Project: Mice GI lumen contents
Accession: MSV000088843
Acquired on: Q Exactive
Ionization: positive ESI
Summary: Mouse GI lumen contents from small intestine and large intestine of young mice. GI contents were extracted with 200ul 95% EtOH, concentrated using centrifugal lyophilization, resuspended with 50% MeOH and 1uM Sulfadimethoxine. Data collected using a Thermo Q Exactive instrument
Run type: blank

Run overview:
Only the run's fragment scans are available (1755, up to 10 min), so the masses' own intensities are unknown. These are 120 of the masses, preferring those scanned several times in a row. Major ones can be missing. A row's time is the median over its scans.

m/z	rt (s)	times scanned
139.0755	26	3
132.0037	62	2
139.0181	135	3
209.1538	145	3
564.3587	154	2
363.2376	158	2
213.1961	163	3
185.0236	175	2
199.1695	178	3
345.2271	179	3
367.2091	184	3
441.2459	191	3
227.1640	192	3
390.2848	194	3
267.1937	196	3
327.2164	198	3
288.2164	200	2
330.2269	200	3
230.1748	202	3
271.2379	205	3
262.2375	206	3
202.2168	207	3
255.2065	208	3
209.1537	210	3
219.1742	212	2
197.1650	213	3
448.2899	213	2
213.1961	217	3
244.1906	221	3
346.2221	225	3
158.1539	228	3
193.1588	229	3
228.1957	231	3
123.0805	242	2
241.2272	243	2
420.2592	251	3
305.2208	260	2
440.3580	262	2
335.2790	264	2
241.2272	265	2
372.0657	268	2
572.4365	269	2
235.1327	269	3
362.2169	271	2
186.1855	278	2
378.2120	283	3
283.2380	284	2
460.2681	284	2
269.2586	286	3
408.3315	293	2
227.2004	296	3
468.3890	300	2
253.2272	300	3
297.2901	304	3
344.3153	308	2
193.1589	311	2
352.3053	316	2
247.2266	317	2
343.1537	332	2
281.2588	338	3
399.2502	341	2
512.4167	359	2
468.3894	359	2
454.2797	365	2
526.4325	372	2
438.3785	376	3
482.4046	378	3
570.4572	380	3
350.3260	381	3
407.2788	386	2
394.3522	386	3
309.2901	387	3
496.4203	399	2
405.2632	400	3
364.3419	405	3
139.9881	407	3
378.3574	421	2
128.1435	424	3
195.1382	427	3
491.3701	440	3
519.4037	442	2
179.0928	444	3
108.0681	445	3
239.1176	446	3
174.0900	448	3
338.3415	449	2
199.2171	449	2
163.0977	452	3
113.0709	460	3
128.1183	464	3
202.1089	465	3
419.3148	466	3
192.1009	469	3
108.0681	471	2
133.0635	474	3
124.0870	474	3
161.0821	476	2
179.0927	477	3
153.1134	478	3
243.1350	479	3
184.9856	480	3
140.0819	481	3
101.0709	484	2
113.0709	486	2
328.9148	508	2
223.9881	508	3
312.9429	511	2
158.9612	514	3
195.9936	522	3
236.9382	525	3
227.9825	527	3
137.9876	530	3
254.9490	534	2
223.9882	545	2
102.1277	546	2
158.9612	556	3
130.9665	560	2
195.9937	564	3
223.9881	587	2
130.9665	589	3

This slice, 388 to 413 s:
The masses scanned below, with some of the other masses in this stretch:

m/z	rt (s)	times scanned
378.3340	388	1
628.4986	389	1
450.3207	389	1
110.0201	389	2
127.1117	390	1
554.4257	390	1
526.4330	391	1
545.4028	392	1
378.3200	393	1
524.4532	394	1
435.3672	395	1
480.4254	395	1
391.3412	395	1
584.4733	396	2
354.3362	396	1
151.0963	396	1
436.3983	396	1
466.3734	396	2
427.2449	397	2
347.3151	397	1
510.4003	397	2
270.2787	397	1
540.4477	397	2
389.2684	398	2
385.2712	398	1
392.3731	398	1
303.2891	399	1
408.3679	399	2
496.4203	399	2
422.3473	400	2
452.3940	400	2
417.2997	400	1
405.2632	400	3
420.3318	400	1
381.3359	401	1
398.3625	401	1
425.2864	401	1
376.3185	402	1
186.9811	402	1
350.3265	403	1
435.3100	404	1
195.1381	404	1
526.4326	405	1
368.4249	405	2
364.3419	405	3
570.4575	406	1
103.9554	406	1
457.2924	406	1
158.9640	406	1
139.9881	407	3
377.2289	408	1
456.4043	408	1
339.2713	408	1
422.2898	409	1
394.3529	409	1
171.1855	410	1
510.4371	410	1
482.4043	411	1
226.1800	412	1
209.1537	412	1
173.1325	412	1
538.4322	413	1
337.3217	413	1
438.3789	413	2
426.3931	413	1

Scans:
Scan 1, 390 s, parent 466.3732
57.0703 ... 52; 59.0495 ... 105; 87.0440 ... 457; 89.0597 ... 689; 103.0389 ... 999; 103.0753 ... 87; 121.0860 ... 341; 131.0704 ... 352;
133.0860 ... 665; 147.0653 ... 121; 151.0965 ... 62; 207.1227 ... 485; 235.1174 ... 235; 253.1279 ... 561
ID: C24H52NO7+; most likely C24H48O7 as [M+NH4]+. No structure assigned.
Fragment ions:
  253.1279: C10H21O7+
  235.1174: C10H19O6+
  207.1227: C9H19O5+
  151.0965: C6H15O4+
  147.0653: C6H11O4+
  131.0704: C6H11O3+
  103.0753: C5H11O2+
  103.0389: C4H7O3+
  87.0440: C4H7O2+
  59.0495: C3H7O+
  57.0703: C4H9+

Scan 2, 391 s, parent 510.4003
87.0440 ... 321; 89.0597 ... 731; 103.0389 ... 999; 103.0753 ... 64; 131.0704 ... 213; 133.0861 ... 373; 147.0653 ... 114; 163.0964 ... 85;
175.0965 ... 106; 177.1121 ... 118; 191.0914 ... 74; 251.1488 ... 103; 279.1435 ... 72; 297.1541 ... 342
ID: Formula candidates: C26H56NO8+ 0.51. Top candidate: [M+NH4]+ of C26H52O8. Under C26H56NO8+: assigned ions: 297.1541 C12H25O8+, 279.1435 C12H23O7+, 251.1488 C11H23O6+, 191.0914 C8H15O5+, 177.1121 C8H17O4+, 175.0965 C8H15O4+, 163.0964 C7H15O4+, 147.0653 C6H11O4+, 133.0861 C6H13O3+, 131.0704 C6H11O3+, 103.0753 C5H11O2+, 103.0389 C4H7O3+, 89.0597 C4H9O2+, 87.0440 C4H7O2+.

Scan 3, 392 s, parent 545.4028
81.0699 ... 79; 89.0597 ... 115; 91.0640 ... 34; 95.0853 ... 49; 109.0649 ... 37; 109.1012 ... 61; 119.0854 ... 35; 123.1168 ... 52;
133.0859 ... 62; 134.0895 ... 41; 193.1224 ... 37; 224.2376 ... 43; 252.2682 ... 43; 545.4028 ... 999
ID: [M+Na]+ of C28H58O8; a weak lead is CCCCCCCCCCCCCCOCCOCCOCCOCCOCCOCCOCCO or something close to it. This ion alone may not settle the call.
Fragment ions:
  545.4028: precursor
  193.1224: C12H17O2+
  119.0854: C9H11+
  109.1012: C8H13+
  109.0649: C7H9O+
  95.0853: C7H11+
  81.0699: C6H9+

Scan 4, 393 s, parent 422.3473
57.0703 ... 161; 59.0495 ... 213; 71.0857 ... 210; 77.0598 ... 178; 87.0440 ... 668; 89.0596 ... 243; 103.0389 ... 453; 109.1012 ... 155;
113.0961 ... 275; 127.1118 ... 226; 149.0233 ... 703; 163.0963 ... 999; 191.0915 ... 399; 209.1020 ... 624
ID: C22H48NO6+; most likely C22H44O6 as [M+NH4]+. No structure assigned.
Fragment ions:
  209.1020: C8H17O6+
  191.0915: C8H15O5+
  163.0963: C7H15O4+
  127.1118: C8H15O+
  113.0961: C7H13O+
  109.1012: C8H13+
  103.0389: C4H7O3+
  87.0440: C4H7O2+
  77.0598: C3H9O2+
  71.0857: C5H11+
  59.0495: C3H7O+
  57.0703: C4H9+

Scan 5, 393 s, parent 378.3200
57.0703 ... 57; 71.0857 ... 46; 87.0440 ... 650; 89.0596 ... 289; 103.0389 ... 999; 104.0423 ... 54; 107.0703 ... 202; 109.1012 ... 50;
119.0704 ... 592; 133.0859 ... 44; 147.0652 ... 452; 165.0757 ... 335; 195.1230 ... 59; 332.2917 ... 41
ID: By mass alone: 165.0757 C6H13O5+, 147.0652 C6H11O4+, 119.0704 C5H11O3+, 107.0703 C4H11O3+, 103.0389 C4H7O3+, 89.0596 C4H9O2+, 87.0440 C4H7O2+, 57.0703 C4H9+. Commonly read as 89.0596 (polyethylene glycol unit), though other structures fit. Formula candidates: C20H44NO5+ 0.36.

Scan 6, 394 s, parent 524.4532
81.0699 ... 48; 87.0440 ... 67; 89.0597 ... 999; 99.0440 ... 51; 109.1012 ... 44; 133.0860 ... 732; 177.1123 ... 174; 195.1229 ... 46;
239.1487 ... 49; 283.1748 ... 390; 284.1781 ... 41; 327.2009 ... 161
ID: C28H62NO7+; most likely C28H58O7 as [M+NH4]+. No structure assigned.
Fragment ions:
  283.1748: C12H27O7+
  239.1487: C10H23O6+
  195.1229: C8H19O5+
  109.1012: C8H13+
  99.0440: C5H7O2+
  87.0440: C4H7O2+
  81.0699: C6H9+
Ranked candidates for C28H58O7 [M+NH4]+:
  45% CCCCCCCCCCCCCCCCOCCOCCOCCOCCOCCOCCO
  4% CCCCCCCCCCCCCCC(C)OCCOCCOCCOCCOCCOCCO (in silico)
  51% other

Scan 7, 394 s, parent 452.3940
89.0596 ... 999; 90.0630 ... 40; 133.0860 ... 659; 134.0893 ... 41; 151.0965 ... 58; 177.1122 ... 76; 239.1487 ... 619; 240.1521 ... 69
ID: [M+NH4]+ of C24H50O6; probably CCCCCCCCCCCCCCOCCOCCOCCOCCOCCO or a near isomer.
Fragment ions:
  239.1487: C10H23O6+
  151.0965: C6H15O4+

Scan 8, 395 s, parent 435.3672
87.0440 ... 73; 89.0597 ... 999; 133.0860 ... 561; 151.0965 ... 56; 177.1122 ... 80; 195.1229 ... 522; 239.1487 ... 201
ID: Elutes with scan 7, and together they fit one molecule, C24H50O6, as [M+NH4]+ there and [M+H]+ here. [M+H]+ of C24H50O6; a weak lead is CCCCCCCCCCCCCCOCCOCCOCCOCCOCCO or something close to it.
Fragment ions:
  239.1487: C10H23O6+
  195.1229: C8H19O5+
  151.0965: C6H15O4+
  87.0440: C4H7O2+

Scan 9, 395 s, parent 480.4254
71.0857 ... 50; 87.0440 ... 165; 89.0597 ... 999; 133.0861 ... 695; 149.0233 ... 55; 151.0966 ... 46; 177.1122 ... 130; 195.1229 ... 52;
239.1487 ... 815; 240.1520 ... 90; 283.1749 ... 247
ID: [M+NH4]+ of C26H54O6; a weak lead is 2-[2-[2-[2-(2-hexadecoxyethoxy)ethoxy]ethoxy]ethoxy]ethanol, CCCCCCCCCCCCCCCCOCCOCCOCCOCCOCCO or something close to it.
Fragment ions:
  239.1487: C10H23O6+
  195.1229: C8H19O5+
  151.0966: C6H15O4+
  87.0440: C4H7O2+
  71.0857: C5H11+

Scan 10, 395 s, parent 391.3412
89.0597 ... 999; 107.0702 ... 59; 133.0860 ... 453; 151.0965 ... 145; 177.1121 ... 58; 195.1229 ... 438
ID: [M+H]+ of C22H46O5; probably 2-[2-[2-(2-tetradecoxyethoxy)ethoxy]ethoxy]ethanol, CCCCCCCCCCCCCCOCCOCCOCCOCCO or a near isomer.
Fragment ions:
  195.1229: C8H19O5+
  151.0965: C6H15O4+
  107.0702: C4H11O3+

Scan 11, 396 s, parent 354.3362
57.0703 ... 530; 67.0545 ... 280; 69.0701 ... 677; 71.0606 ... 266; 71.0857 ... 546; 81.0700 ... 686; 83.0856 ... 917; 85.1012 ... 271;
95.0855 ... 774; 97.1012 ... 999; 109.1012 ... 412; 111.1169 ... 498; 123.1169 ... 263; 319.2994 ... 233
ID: Level 3: related to FA 22:1 amide, with +O (+15.9949 Da). That gives C22H43NO2 ([M+H]+). The formula is firmer than the structure.
Fragment ions:
  319.2994: C22H39O+ (loss of H2O + NH3)
  111.1169: C8H15+
  109.1012: C8H13+
  97.1012: C7H13+
  95.0855: C7H11+
  85.1012: C6H13+
  83.0856: C6H11+
  81.0700: C6H9+
  71.0857: C5H11+
  69.0701: C5H9+
  67.0545: C5H7+
  57.0703: C4H9+

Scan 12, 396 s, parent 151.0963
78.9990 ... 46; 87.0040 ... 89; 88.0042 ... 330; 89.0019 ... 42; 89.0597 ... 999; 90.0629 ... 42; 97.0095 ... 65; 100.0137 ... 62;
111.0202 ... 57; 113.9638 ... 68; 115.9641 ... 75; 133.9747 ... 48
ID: Likely Triethylene glycol, OCCOCCOCCO (C6H14O4, [M+H]+).
Fragment ions:
  89.0597: C4H9O2+ (loss of C2H6O2)
Ranked candidates for C6H14O4 [M+H]+:
  81% Triethylene glycol, OCCOCCOCCO
  19% other

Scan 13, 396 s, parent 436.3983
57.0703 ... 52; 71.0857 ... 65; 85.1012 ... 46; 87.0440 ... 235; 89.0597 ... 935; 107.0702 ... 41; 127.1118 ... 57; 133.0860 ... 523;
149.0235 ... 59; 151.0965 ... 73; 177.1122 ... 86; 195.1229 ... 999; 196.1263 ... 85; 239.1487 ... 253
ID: [M+NH4]+ of C24H50O5; a weak lead is 2-[2-[2-(2-hexadecoxyethoxy)ethoxy]ethoxy]ethanol, CCCCCCCCCCCCCCCCOCCOCCOCCOCCO or something close to it.
Fragment ions:
  195.1229: C8H19O5+
  151.0965: C6H15O4+
  127.1118: C8H15O+
  107.0702: C4H11O3+
  87.0440: C4H7O2+
  85.1012: C6H13+
  71.0857: C5H11+
  57.0703: C4H9+

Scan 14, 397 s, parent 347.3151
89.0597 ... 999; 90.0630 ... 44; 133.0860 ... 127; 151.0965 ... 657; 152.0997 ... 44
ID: [M+H]+ of C20H42O4; probably 2-[2-(2-tetradecoxyethoxy)ethoxy]ethanol, CCCCCCCCCCCCCCOCCOCCOCCO or a near isomer.
Fragment ions:
  151.0965: C6H15O4+

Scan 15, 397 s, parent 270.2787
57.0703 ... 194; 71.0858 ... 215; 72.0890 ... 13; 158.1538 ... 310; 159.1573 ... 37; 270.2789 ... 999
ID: The ion is C17H36NO+.
Fragment ions:
  270.2789: precursor
  158.1538: C9H20NO+
  71.0858: C5H11+
  57.0703: C4H9+

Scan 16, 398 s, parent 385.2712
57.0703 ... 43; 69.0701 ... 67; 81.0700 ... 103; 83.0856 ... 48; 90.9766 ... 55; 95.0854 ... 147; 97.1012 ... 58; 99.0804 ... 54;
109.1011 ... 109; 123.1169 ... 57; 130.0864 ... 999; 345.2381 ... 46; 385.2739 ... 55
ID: Appears at about the same time as scan 14, and the two masses fit one molecule, C20H42O4, as [M+H]+ there and [M+K]+ here. The ion is then C20H42KO4+.

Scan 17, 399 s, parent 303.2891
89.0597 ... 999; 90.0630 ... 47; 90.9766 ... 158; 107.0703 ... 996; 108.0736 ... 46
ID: [M+H]+ of C18H38O3; a weak lead is 2-(2-tetradecoxyethoxy)ethanol, CCCCCCCCCCCCCCOCCOCCO or something close to it.
Fragment ions:
  107.0703: C4H11O3+

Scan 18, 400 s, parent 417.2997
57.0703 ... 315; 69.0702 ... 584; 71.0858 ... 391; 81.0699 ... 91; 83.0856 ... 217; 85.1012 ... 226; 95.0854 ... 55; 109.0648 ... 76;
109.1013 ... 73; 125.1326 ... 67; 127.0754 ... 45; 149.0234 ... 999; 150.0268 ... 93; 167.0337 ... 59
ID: Tentative composition C26H41O4+.
Fragment ions:
  167.0337: C8H7O4+
  149.0234: C8H5O3+
  127.0754: C7H11O2+
  125.1326: C9H17+
  109.1013: C8H13+
  109.0648: C7H9O+
  95.0854: C7H11+
  85.1012: C6H13+
  83.0856: C6H11+
  81.0699: C6H9+
  71.0858: C5H11+
  69.0702: C5H9+
  57.0703: C4H9+

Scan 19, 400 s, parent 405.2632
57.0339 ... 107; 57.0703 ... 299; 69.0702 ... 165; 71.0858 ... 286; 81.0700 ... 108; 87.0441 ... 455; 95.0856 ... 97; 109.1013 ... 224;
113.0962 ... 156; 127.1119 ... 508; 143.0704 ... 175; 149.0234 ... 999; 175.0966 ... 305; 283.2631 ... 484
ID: C24H37O5+; most likely C24H36O5 as [M+H]+. No structure assigned.
Fragment ions:
  175.0966: C8H15O4+
  149.0234: C8H5O3+
  143.0704: C7H11O3+
  127.1119: C8H15O+
  113.0962: C7H13O+
  109.1013: C8H13+
  95.0856: C7H11+
  87.0441: C4H7O2+
  81.0700: C6H9+
  71.0858: C5H11+
  69.0702: C5H9+
  57.0703: C4H9+
  57.0339: C3H5O+

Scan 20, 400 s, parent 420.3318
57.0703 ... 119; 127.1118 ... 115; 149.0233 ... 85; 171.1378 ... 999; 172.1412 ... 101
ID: Likely Triethylene glycol bis(2-ethylhexanoate), CCCCC(CC)C(=O)OCCOCCOCCOC(=O)C(CC)CCCC (C22H42O6, [M+NH4]+).
Fragment ions:
  171.1378: C10H19O2+
  127.1118: C8H15O+
  57.0703: C4H9+
Ranked candidates for C22H42O6 [M+NH4]+:
  85% Triethylene glycol bis(2-ethylhexanoate), CCCCC(CC)C(=O)OCCOCCOCCOC(=O)C(CC)CCCC
  15% other

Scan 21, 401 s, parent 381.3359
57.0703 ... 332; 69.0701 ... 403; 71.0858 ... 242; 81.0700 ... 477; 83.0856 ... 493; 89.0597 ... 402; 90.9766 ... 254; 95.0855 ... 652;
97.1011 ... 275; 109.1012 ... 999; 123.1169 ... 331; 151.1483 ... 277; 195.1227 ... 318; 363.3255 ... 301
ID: The ion is C24H45O3+.
Fragment ions:
  363.3255: C24H43O2+ (loss of H2O)
  151.1483: C11H19+
  109.1012: C8H13+
  97.1011: C7H13+
  95.0855: C7H11+
  83.0856: C6H11+
  81.0700: C6H9+
  71.0858: C5H11+
  69.0701: C5H9+
  57.0703: C4H9+

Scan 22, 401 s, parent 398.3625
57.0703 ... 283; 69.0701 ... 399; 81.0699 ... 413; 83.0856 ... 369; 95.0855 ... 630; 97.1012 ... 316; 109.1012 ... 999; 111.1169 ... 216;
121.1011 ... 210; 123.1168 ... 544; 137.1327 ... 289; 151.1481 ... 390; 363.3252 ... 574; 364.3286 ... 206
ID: C24H48NO3+; most likely C24H44O3 as [M+NH4]+. No structure assigned.
Fragment ions:
  363.3252: C24H43O2+ (loss of H2O + NH3)
  151.1481: C11H19+
  137.1327: C10H17+
  111.1169: C8H15+
  109.1012: C8H13+
  97.1012: C7H13+
  95.0855: C7H11+
  83.0856: C6H11+
  81.0699: C6H9+
  69.0701: C5H9+
  57.0703: C4H9+

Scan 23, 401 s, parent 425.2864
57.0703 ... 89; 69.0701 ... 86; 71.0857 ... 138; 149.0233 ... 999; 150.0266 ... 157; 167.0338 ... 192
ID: Appears at about the same time as scan 20, and together they fit one molecule, C22H42O6, as [M+NH4]+ there and [M+Na]+ here. That would make the ion C22H42NaO6+.

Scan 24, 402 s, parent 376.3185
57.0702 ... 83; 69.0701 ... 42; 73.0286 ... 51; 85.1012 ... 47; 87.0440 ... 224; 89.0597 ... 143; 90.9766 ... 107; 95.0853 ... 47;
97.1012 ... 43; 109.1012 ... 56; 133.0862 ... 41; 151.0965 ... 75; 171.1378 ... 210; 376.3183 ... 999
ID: By mass alone: 171.1378 C10H19O2+, 151.0965 C6H15O4+, 133.0862 C6H13O3+, 109.1012 C8H13+, 97.1012 C7H13+, 95.0853 C7H11+, 89.0597 C4H9O2+, 87.0440 C4H7O2+, 85.1012 C6H13+, 73.0286 C3H5O2+, 69.0701 C5H9+, 57.0702 C4H9+. Commonly read as 133.0862 (polyethylene glycol unit), 89.0597 (polyethylene glycol unit), though other structures fit.

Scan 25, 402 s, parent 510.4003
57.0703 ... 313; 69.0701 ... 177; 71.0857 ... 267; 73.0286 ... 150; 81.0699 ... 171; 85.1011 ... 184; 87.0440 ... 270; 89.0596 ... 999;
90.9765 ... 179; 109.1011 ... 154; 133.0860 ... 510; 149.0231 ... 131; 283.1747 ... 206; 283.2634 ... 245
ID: By mass alone: 133.0860 C6H13O3+, 109.1011 C8H13+, 89.0596 C4H9O2+, 87.0440 C4H7O2+, 85.1011 C6H13+, 81.0699 C6H9+, 73.0286 C3H5O2+, 71.0857 C5H11+, 69.0701 C5H9+, 57.0703 C4H9+. Commonly read as 133.0860 (polyethylene glycol unit), 89.0596 (polyethylene glycol unit), though other structures fit. Formula candidates: C26H56NO8+ 0.41.

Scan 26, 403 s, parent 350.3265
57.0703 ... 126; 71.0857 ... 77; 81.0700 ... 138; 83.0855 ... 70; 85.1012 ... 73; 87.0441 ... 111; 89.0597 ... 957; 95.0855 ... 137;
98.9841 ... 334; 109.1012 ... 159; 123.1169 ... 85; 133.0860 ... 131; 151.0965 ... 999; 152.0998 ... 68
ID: [M+NH4]+ of C19H40O4; a weak lead is 2-[2-(2-tridecoxyethoxy)ethoxy]ethanol, CCCCCCCCCCCCCOCCOCCOCCO or something close to it.
Fragment ions:
  151.0965: C6H15O4+
  109.1012: C8H13+
  95.0855: C7H11+
  87.0441: C4H7O2+
  85.1012: C6H13+
  83.0855: C6H11+
  81.0700: C6H9+
  71.0857: C5H11+
  57.0703: C4H9+
Ranked candidates for C19H40O4 [M+NH4]+:
  38% 2-[2-(2-tridecoxyethoxy)ethoxy]ethanol, CCCCCCCCCCCCCOCCOCCOCCO
  5% 2-[2-(2-tridecan-2-yloxyethoxy)ethoxy]ethanol, CCCCCCCCCCCC(C)OCCOCCOCCO
  4% 2-[2-[2-(11-methyldodecoxy)ethoxy]ethoxy]ethanol, CC(C)CCCCCCCCCCOCCOCCOCCO
  53% other

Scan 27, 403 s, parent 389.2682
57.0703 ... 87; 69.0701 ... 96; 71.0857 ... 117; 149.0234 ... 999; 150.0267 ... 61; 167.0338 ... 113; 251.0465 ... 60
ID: C24H37O4+; most likely C24H36O4 as [M+H]+. No structure assigned. Class: Benzene and substituted derivatives.
Fragment ions:
  167.0338: C8H7O4+
  149.0234: C8H5O3+
  71.0857: C5H11+
  69.0701: C5H9+
  57.0703: C4H9+
Ranked candidates for C24H36O4 [M+H]+:
  14% 2-O-(2-cyclohexylethyl) 1-O-octyl benzene-1,2-dicarboxylate, CCCCCCCCOC(=O)c1ccccc1C(=O)OCCC1CCCCC1
  14% CCCCC(CC)COC(=O)c1ccccc1C(=O)OCCC1CCCCC1
  5% 2-O-(2-ethylcyclohexyl) 1-O-octyl benzene-1,2-dicarboxylate, CCCCCCCCOC(=O)c1ccccc1C(=O)OC1CCCCC1CC
  67% other

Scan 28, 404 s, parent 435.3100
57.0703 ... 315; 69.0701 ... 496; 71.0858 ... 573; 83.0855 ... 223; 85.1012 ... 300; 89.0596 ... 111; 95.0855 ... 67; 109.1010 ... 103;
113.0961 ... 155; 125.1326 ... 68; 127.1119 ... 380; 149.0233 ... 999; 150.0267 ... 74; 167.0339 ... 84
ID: Tentative composition C26H43O5+.
Fragment ions:
  167.0339: C8H7O4+
  149.0233: C8H5O3+
  127.1119: C8H15O+
  125.1326: C9H17+
  113.0961: C7H13O+
  109.1010: C8H13+
  95.0855: C7H11+
  85.1012: C6H13+
  83.0855: C6H11+
  71.0858: C5H11+
  69.0701: C5H9+
  57.0703: C4H9+

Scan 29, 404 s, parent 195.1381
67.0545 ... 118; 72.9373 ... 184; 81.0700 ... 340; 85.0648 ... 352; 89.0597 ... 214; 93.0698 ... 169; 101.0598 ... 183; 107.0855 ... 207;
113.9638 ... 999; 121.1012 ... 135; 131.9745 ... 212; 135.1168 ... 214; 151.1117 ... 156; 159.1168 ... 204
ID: C12H19O2+; most likely C12H18O2 as [M+H]+. No structure assigned.
Fragment ions:
  159.1168: C12H15+ (loss of 2 H2O)
  151.1117: C10H15O+ (loss of C2H4O)
  135.1168: C10H15+ (loss of C2H4O2)
  107.0855: C8H11+ (loss of C4H8O2)
  101.0598: C5H9O2+ (loss of C7H10)
  93.0698: C7H9+
  85.0648: C5H9O+
  81.0700: C6H9+
  67.0545: C5H7+

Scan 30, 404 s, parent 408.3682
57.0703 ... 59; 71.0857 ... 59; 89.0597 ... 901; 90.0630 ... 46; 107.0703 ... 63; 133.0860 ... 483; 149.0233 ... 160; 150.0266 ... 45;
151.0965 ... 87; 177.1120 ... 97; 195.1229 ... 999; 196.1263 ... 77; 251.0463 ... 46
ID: Appears at about the same time as scan 10, and the two masses fit one molecule, C22H46O5, as [M+H]+ there and [M+NH4]+ here. [M+NH4]+ of C22H46O5; a weak lead is 2-[2-[2-(2-tetradecoxyethoxy)ethoxy]ethoxy]ethanol, CCCCCCCCCCCCCCOCCOCCOCCOCCO or something close to it.
Fragment ions:
  195.1229: C8H19O5+
  151.0965: C6H15O4+
  107.0703: C4H11O3+
  71.0857: C5H11+
  57.0703: C4H9+

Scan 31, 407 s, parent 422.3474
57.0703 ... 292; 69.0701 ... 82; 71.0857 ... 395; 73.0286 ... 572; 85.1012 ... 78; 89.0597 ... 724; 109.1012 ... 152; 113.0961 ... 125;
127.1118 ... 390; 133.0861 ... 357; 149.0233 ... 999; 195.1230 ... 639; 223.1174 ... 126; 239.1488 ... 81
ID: By mass alone: 133.0861 C6H13O3+, 127.1118 C8H15O+, 113.0961 C7H13O+, 109.1012 C8H13+, 89.0597 C4H9O2+, 85.1012 C6H13+, 73.0286 C3H5O2+, 71.0857 C5H11+, 69.0701 C5H9+, 57.0703 C4H9+. Commonly read as 133.0861 (polyethylene glycol unit), 89.0597 (polyethylene glycol unit), though other structures fit.

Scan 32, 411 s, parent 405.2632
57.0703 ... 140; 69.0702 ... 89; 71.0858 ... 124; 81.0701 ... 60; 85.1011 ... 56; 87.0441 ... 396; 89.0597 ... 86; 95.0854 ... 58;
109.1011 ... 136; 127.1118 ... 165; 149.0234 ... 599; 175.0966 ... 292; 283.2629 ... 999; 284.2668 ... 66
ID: C24H37O5+; most likely C24H36O5 as [M+H]+. No structure assigned.
Fragment ions:
  175.0966: C8H15O4+
  149.0234: C8H5O3+
  127.1118: C8H15O+
  109.1011: C8H13+
  95.0854: C7H11+
  87.0441: C4H7O2+
  85.1011: C6H13+
  81.0701: C6H9+
  71.0858: C5H11+
  69.0702: C5H9+
  57.0703: C4H9+

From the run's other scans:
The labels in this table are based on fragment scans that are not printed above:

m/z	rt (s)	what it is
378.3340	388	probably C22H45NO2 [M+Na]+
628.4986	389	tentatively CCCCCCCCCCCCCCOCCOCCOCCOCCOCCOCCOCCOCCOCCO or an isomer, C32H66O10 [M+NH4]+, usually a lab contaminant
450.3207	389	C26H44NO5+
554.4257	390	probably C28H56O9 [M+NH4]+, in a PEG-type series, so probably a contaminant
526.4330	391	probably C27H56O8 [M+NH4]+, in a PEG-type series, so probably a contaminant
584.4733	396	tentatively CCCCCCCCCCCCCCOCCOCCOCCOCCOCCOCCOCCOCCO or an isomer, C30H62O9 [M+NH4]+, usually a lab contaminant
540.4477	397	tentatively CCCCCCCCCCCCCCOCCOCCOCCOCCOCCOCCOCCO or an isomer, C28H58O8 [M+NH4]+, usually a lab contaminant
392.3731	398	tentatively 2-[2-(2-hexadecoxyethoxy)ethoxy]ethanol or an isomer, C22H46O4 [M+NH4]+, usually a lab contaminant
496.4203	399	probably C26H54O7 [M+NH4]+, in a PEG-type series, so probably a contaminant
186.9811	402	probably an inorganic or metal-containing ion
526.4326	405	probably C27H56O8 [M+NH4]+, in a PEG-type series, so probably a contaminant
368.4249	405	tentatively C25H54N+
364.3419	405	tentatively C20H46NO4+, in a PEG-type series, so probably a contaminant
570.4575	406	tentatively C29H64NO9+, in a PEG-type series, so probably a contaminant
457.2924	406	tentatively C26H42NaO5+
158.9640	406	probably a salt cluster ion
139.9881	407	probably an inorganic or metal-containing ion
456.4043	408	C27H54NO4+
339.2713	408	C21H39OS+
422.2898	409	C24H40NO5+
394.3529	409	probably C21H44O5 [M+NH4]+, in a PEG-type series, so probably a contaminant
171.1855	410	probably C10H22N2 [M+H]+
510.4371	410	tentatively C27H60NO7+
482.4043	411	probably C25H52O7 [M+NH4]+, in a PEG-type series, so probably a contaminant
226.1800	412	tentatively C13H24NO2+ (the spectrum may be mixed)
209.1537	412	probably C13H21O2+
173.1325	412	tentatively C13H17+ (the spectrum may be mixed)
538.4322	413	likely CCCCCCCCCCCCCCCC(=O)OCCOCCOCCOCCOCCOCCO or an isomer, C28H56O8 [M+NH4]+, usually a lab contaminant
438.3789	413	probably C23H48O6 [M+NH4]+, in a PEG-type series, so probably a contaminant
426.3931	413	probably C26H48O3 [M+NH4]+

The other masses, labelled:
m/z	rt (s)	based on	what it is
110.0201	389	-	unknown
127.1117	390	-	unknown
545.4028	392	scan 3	tentatively CCCCCCCCCCCCCCOCCOCCOCCOCCOCCOCCOCCO or an isomer, C28H58O8 [M+Na]+, usually a lab contaminant
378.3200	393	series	probably an ethoxylated polymer, in a series 44.026 Da apart in neutral mass
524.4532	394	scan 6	probably C28H58O7 [M+NH4]+
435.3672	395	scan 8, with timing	probably [M+H]+ of the molecule that gives 452.3940 (likely CCCCCCCCCCCCCCOCCOCCOCCOCCOCCO or an isomer), usually a lab contaminant
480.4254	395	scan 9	tentatively 2-[2-[2-[2-(2-hexadecoxyethoxy)ethoxy]ethoxy]ethoxy]ethanol or an isomer, C26H54O6 [M+NH4]+, usually a lab contaminant
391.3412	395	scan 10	likely 2-[2-[2-(2-tetradecoxyethoxy)ethoxy]ethoxy]ethanol or an isomer, C22H46O5 [M+H]+, usually a lab contaminant
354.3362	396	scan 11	probably C22H43NO2 [M+H]+
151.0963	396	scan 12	likely Triethylene glycol, C6H14O4 [M+H]+, usually a lab contaminant
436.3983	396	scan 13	tentatively 2-[2-[2-(2-hexadecoxyethoxy)ethoxy]ethoxy]ethanol or an isomer, C24H50O5 [M+NH4]+, usually a lab contaminant
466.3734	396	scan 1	probably C24H48O7 [M+NH4]+, in a PEG-type series, so probably a contaminant
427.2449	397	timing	probably [M+Na]+ of the molecule that gives 405.2632 (C24H36O5)
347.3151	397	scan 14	likely 2-[2-(2-tetradecoxyethoxy)ethoxy]ethanol or an isomer, C20H42O4 [M+H]+, usually a lab contaminant
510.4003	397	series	probably an ethoxylated polymer, in a series 44.026 Da apart in neutral mass
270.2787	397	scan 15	C17H36NO+
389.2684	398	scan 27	probably C24H36O4 [M+H]+
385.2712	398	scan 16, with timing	probably [M+K]+ of the molecule that gives 347.3151 (likely 2-[2-(2-tetradecoxyethoxy)ethoxy]ethanol or an isomer), usually a lab contaminant
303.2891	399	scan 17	tentatively 2-(2-tetradecoxyethoxy)ethanol or an isomer, C18H38O3 [M+H]+, usually a lab contaminant
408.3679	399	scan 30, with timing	probably [M+NH4]+ of the molecule that gives 391.3412 (C22H46O5), usually a lab contaminant
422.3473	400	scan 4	probably C22H44O6 [M+NH4]+, in a PEG-type series, so probably a contaminant
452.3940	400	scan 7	likely CCCCCCCCCCCCCCOCCOCCOCCOCCOCCO or an isomer, C24H50O6 [M+NH4]+, usually a lab contaminant
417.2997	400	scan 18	tentatively C26H41O4+
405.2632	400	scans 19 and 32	probably C24H36O5 [M+H]+
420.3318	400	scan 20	likely Triethylene glycol bis(2-ethylhexanoate), C22H42O6 [M+NH4]+, usually a lab contaminant
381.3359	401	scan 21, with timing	probably [M+H]+ of the molecule that gives 398.3625 (C24H44O3)
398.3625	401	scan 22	probably C24H44O3 [M+NH4]+
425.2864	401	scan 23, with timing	probably [M+Na]+ of the molecule that gives 420.3318 (likely Triethylene glycol bis(2-ethylhexanoate)), usually a lab contaminant
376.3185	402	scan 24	unknown
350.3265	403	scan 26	tentatively 2-[2-(2-tridecoxyethoxy)ethoxy]ethanol or an isomer, C19H40O4 [M+NH4]+, usually a lab contaminant
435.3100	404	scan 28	tentatively C26H43O5+
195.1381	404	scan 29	probably C12H18O2 [M+H]+
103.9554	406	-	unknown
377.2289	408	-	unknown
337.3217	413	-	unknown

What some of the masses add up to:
- At 395 s, 2 masses probably come from one molecule, likely 2-[2-[2-(2-tetradecoxyethoxy)ethoxy]ethoxy]ethanol or an isomer (C22H46O5), usually a lab contaminant: 391.3412 [M+H]+ and 408.3679 [M+NH4]+.
- At 397 s, 2 masses probably come from one molecule, likely 2-[2-(2-tetradecoxyethoxy)ethoxy]ethanol or an isomer (C20H42O4), usually a lab contaminant: 347.3151 [M+H]+ and 385.2712 [M+K]+.
- At 400 s, 2 masses probably come from one molecule, likely CCCCCCCCCCCCCCOCCOCCOCCOCCOCCO or an isomer (C24H50O6), usually a lab contaminant: 452.3940 [M+NH4]+ and 435.3672 [M+H]+.
- At 400 s, 2 masses probably come from one molecule, C24H36O5: 405.2632 [M+H]+ and 427.2449 [M+Na]+.
- At 400 s, 2 masses probably come from one molecule, likely Triethylene glycol bis(2-ethylhexanoate) (C22H42O6), usually a lab contaminant: 420.3318 [M+NH4]+ and 425.2864 [M+Na]+.
- At 401 s, 2 masses probably come from one molecule, C24H44O3: 398.3625 [M+NH4]+ and 381.3359 [M+H]+.